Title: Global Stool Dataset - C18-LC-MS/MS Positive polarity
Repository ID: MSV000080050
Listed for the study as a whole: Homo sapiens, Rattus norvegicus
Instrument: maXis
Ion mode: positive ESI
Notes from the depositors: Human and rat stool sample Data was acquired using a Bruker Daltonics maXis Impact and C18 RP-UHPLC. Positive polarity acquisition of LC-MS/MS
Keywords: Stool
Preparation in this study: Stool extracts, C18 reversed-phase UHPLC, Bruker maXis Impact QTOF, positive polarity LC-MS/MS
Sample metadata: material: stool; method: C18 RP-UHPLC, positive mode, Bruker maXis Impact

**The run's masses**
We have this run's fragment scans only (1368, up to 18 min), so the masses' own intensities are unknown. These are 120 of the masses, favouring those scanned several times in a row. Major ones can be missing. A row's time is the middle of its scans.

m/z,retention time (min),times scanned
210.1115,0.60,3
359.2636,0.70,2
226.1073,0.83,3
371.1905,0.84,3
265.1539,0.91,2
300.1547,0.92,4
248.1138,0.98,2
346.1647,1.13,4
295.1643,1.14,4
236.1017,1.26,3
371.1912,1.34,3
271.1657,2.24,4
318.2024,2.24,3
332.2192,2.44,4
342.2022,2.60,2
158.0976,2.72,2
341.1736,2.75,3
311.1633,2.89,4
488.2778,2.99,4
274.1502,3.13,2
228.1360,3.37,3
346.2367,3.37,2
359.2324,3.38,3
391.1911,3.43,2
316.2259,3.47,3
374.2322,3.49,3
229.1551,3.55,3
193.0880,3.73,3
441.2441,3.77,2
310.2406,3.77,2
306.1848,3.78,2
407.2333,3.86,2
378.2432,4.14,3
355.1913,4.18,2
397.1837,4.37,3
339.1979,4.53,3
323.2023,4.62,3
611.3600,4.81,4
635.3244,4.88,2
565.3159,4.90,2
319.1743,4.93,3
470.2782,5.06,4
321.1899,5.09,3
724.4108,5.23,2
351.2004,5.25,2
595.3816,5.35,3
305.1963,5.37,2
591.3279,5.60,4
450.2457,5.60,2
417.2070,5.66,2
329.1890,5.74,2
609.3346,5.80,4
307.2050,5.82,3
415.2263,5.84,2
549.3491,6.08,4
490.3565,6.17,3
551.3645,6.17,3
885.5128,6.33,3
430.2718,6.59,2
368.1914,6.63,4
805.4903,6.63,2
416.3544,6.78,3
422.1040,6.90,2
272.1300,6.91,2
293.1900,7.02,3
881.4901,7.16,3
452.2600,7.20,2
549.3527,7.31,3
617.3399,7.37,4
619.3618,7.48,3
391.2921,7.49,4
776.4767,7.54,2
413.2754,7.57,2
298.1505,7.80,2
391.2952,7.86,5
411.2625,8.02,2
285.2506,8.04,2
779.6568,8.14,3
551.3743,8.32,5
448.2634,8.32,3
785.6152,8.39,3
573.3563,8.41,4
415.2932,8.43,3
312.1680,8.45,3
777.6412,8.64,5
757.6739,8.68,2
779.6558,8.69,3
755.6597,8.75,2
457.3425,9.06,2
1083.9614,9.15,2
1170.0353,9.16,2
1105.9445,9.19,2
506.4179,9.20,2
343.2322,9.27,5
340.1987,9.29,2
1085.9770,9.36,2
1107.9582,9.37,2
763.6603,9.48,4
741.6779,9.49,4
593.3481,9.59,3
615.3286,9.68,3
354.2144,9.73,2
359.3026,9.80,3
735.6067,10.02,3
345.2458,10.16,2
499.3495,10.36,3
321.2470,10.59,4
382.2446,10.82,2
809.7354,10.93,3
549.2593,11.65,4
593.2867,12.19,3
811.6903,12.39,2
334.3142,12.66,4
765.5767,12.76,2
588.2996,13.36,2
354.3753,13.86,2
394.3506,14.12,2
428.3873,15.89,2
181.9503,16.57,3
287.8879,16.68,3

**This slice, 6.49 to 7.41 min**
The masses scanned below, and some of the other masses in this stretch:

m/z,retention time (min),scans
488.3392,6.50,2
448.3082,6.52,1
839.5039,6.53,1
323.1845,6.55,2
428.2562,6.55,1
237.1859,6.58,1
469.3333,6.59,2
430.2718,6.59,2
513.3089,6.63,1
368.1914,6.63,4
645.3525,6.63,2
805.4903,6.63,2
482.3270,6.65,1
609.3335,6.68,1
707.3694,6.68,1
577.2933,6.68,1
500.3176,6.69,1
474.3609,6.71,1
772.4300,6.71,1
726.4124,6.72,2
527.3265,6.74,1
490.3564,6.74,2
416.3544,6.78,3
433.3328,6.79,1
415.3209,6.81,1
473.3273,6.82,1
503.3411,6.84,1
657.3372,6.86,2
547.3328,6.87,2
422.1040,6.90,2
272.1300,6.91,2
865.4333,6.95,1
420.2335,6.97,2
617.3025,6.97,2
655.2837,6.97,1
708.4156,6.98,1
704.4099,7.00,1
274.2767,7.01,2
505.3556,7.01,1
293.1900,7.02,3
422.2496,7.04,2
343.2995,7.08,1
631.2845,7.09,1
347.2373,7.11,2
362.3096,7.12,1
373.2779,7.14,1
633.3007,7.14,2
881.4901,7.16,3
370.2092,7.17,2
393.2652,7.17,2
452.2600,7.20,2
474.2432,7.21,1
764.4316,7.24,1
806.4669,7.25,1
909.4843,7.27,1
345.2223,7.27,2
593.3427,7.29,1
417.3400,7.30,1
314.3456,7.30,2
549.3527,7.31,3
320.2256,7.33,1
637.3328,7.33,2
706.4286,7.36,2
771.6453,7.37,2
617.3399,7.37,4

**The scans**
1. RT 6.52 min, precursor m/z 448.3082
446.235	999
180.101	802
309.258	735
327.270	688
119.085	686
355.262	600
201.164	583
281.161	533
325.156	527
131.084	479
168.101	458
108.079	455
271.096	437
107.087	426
Ion formula probably C26H42NO5+. This scan alone may not settle the call. Confidence 0.76.
Assigned peaks:
- m/z 107.087 C8H11+
- m/z 119.085 C9H11+
- m/z 131.084 C10H11+
- m/z 168.101 C9H14NO2+
- m/z 180.101 C10H14NO2+
- m/z 201.164 C15H21+
- m/z 309.258 C23H33+
- m/z 327.270 C23H35O+
- m/z 355.262 C24H35O2+ (loss of C2H7NO3)

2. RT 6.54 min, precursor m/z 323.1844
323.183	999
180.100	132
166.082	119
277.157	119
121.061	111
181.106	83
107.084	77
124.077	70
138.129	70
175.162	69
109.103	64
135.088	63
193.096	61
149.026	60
Ion formula probably C18H27O5+. The call may need more than this one scan.

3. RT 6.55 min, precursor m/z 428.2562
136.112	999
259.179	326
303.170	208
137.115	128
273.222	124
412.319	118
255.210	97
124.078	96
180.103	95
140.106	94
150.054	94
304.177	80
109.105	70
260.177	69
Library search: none. No formula scored well. Fragments with one fitting formula: 136.112 C9H14N+.

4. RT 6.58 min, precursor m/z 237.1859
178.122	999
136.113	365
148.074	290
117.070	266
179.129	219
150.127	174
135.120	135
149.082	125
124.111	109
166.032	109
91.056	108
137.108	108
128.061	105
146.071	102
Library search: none. No formula scored well.

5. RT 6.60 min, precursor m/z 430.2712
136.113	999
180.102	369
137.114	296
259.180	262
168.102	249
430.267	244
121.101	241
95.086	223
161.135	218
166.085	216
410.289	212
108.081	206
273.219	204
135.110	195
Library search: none. No formula scored well. Fragments with one fitting formula: 136.113 C9H14N+, 121.101 C9H13+, 108.081 C7H10N+, 95.086 C7H11+.

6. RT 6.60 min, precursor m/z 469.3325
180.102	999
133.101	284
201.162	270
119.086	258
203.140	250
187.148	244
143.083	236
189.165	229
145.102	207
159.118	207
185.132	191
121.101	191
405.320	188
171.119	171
Ion formula C30H45O4+; adduct and structure open.

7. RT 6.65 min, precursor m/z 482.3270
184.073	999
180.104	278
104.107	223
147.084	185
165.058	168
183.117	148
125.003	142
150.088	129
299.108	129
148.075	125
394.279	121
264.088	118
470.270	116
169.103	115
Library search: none. No formula scored well. Fragments with one fitting formula: 104.107 C5H14NO+.

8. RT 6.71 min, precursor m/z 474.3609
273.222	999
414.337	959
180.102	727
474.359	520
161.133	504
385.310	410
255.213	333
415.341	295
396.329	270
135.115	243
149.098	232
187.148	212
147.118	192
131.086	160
Ion formula probably C29H48NO4+. Confidence 0.89. Likely class: Steroids and steroid derivatives. This scan alone may not settle the call.
Assigned peaks:
- m/z 131.086 C10H11+
- m/z 135.115 C10H15+
- m/z 147.118 C11H15+
- m/z 161.133 C12H17+
- m/z 180.102 C10H14NO2+
- m/z 187.148 C14H19+
- m/z 273.222 C19H29O+
- m/z 385.310 C26H41O2+ (loss of C3H7NO2)
- m/z 414.337 C27H44NO2+ (loss of C2H4O2)
- m/z 474.359 C29H48NO4+ (precursor)

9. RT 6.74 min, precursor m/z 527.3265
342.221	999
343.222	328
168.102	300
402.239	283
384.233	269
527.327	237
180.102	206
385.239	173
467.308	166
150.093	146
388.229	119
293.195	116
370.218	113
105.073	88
Ion formula probably C29H43N4O5+. This scan alone may not settle the call. Confidence 0.64.
Assigned peaks:
- m/z 168.102 C9H14NO2+
- m/z 180.102 C10H14NO2+
- m/z 293.195 C15H25N4O2+
- m/z 370.218 C26H28NO+
- m/z 384.233 C27H30NO+
- m/z 388.229 C26H30NO2+
- m/z 527.327 C29H43N4O5+ (precursor)

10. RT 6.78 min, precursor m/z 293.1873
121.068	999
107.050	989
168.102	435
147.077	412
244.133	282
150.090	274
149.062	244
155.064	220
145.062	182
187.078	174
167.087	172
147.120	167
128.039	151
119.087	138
Ion formula probably C16H25N2O3+. This scan alone may not settle the call. Much of the strong signal is not assigned to this ion.

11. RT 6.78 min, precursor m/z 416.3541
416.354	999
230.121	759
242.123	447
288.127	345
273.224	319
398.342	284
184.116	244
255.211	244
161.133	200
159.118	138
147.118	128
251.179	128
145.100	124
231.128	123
Ion formula C27H46NO2+; adduct and structure open.

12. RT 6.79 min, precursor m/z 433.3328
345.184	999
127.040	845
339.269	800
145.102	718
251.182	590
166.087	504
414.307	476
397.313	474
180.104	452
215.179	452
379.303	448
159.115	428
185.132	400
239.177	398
Ion formula probably C27H45O4+. Much of the strong signal is not assigned to this ion.

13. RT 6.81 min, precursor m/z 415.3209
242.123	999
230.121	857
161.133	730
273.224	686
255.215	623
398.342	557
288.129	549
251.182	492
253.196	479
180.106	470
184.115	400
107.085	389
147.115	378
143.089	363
Ion formula probably C27H43O3+. Much of the strong signal is not assigned to this ion.

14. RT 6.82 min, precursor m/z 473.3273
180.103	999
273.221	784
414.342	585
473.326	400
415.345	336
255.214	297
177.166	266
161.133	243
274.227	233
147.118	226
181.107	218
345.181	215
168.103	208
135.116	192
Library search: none. No formula scored well. Fragments with one fitting formula: 161.133 C12H17+, 147.118 C11H15+.

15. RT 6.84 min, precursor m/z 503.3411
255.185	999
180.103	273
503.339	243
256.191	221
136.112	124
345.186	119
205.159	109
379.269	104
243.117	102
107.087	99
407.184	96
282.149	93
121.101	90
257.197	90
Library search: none. No formula scored well. Fragments with one fitting formula: 136.112 C9H14N+, 121.101 C9H13+, 107.087 C8H11+.

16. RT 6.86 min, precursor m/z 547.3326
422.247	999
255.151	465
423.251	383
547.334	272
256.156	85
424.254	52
C32H43N4O4+; most likely C32H42N4O4 as [M+H]+. No structure assigned. Confidence 0.79. Likely class: Tetrapyrroles and derivatives.
Assigned peaks:
- m/z 422.247 C30H32NO+

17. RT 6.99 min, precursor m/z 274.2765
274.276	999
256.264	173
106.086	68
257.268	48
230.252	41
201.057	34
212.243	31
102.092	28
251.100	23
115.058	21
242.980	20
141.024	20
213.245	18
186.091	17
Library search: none. No formula scored well. Neutral losses: H2O to 256.264.

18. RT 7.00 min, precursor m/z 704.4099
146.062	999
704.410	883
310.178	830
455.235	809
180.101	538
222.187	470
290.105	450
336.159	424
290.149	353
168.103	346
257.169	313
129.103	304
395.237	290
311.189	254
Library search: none. No formula scored well. Fragments with one fitting formula: 129.103 C6H13N2O+.

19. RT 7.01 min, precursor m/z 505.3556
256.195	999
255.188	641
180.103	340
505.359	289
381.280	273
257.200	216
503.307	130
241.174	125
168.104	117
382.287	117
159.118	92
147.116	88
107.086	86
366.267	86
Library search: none. No formula scored well. Fragments with one fitting formula: 159.118 C12H15+, 107.086 C8H11+.

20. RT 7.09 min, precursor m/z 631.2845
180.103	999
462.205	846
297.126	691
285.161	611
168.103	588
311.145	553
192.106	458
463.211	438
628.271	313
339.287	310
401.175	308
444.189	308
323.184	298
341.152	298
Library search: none. No formula scored well.

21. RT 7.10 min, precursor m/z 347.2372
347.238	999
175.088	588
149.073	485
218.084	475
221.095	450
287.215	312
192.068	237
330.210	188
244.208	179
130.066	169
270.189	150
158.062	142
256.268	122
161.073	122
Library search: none. No formula scored well. Neutral losses: NH3 to 330.210, C2H4O2 to 287.215.

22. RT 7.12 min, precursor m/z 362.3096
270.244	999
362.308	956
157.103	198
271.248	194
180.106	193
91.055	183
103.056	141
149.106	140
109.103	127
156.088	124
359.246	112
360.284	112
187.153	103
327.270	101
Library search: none. No formula scored well. Neutral losses: H2O + NH3 to 327.270.

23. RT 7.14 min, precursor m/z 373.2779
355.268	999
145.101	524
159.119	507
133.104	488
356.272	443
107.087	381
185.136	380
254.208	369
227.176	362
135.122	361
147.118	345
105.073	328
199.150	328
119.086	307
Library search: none. Ranked ion formulas (unconfirmed): C21H41O3S+ 0.24. Neutral losses: H2O to 355.268. Fragments with one fitting formula: 145.101 C11H13+, 119.086 C9H11+, 107.087 C8H11+.

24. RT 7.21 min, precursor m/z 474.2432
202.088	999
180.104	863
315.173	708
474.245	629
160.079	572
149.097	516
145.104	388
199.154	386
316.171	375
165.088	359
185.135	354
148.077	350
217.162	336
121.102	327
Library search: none. No formula scored well. Fragments with one fitting formula: 121.102 C9H13+.

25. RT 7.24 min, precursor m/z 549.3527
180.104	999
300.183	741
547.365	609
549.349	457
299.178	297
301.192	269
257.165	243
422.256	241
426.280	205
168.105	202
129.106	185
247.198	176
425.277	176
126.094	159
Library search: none. No formula scored well.

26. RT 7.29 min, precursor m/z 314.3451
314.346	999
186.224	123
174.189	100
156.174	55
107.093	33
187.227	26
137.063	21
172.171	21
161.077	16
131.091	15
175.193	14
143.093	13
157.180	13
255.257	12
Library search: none. No formula scored well. Fragments with one fitting formula: 172.171 C10H22NO+.

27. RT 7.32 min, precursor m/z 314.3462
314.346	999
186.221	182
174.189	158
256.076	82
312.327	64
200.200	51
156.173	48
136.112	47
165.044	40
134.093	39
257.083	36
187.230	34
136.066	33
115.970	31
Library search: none. No formula scored well.

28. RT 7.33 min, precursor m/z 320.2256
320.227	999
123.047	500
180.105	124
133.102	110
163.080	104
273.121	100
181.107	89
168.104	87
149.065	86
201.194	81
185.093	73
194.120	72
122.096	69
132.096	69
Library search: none. Ranked ion formulas (unconfirmed): C16H34NO3S+ 0.09.

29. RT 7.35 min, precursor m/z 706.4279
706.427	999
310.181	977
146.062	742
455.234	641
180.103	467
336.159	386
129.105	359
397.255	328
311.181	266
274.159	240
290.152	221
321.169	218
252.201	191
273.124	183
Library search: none. No formula scored well.

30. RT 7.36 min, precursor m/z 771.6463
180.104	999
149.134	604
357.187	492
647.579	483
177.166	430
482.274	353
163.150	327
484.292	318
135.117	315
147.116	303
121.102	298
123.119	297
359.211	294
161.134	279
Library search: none. No formula scored well. Fragments with one fitting formula: 147.116 C11H15+, 135.117 C10H15+.

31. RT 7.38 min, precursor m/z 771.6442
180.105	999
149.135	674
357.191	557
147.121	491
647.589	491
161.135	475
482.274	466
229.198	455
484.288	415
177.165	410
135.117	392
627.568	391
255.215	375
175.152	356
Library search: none. No formula scored well. Fragments with one fitting formula: 135.117 C10H15+.

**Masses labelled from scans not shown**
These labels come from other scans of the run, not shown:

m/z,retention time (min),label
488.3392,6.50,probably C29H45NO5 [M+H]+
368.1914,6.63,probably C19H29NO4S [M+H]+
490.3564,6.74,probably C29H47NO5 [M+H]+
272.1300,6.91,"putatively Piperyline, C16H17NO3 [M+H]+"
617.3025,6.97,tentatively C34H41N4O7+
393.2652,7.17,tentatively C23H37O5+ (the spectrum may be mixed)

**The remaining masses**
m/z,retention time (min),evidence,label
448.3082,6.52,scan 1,tentatively C26H42NO5+
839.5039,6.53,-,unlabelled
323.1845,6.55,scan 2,tentatively C18H27O5+
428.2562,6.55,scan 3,unlabelled
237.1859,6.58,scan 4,unlabelled
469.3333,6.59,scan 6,probably C30H45O4+
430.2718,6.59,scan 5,unlabelled
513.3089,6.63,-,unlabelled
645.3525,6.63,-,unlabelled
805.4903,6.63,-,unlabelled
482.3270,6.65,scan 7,unlabelled
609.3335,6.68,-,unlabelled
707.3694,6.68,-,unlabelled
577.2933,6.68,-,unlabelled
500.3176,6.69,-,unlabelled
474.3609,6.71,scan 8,tentatively C29H48NO4+
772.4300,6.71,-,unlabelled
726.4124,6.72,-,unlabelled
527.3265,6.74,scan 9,tentatively C29H43N4O5+
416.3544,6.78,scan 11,probably C27H46NO2+
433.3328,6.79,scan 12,tentatively C27H45O4+ (the spectrum may be mixed)
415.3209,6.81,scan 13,tentatively C27H43O3+ (the spectrum may be mixed)
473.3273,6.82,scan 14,unlabelled
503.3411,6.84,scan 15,unlabelled
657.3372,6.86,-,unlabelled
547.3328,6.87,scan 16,probably C32H42N4O4 [M+H]+
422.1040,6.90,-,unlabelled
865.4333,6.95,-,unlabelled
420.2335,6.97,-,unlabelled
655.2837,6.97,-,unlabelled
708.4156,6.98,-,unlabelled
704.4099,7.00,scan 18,unlabelled
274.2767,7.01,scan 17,unlabelled
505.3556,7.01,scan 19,unlabelled
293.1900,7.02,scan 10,tentatively C16H25N2O3+ (the spectrum may be mixed)
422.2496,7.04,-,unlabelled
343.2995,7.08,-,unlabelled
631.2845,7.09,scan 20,unlabelled
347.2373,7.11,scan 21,unlabelled
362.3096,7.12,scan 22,unlabelled
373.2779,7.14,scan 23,unlabelled
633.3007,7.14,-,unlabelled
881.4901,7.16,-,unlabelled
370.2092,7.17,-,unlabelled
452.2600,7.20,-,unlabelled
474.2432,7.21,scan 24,unlabelled
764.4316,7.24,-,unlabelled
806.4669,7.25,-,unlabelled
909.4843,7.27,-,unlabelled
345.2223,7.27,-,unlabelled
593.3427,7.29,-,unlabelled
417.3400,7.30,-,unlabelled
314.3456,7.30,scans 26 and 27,unlabelled
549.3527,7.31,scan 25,unlabelled
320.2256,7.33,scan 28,unlabelled
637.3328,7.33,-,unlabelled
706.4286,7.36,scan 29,unlabelled
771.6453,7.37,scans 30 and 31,unlabelled
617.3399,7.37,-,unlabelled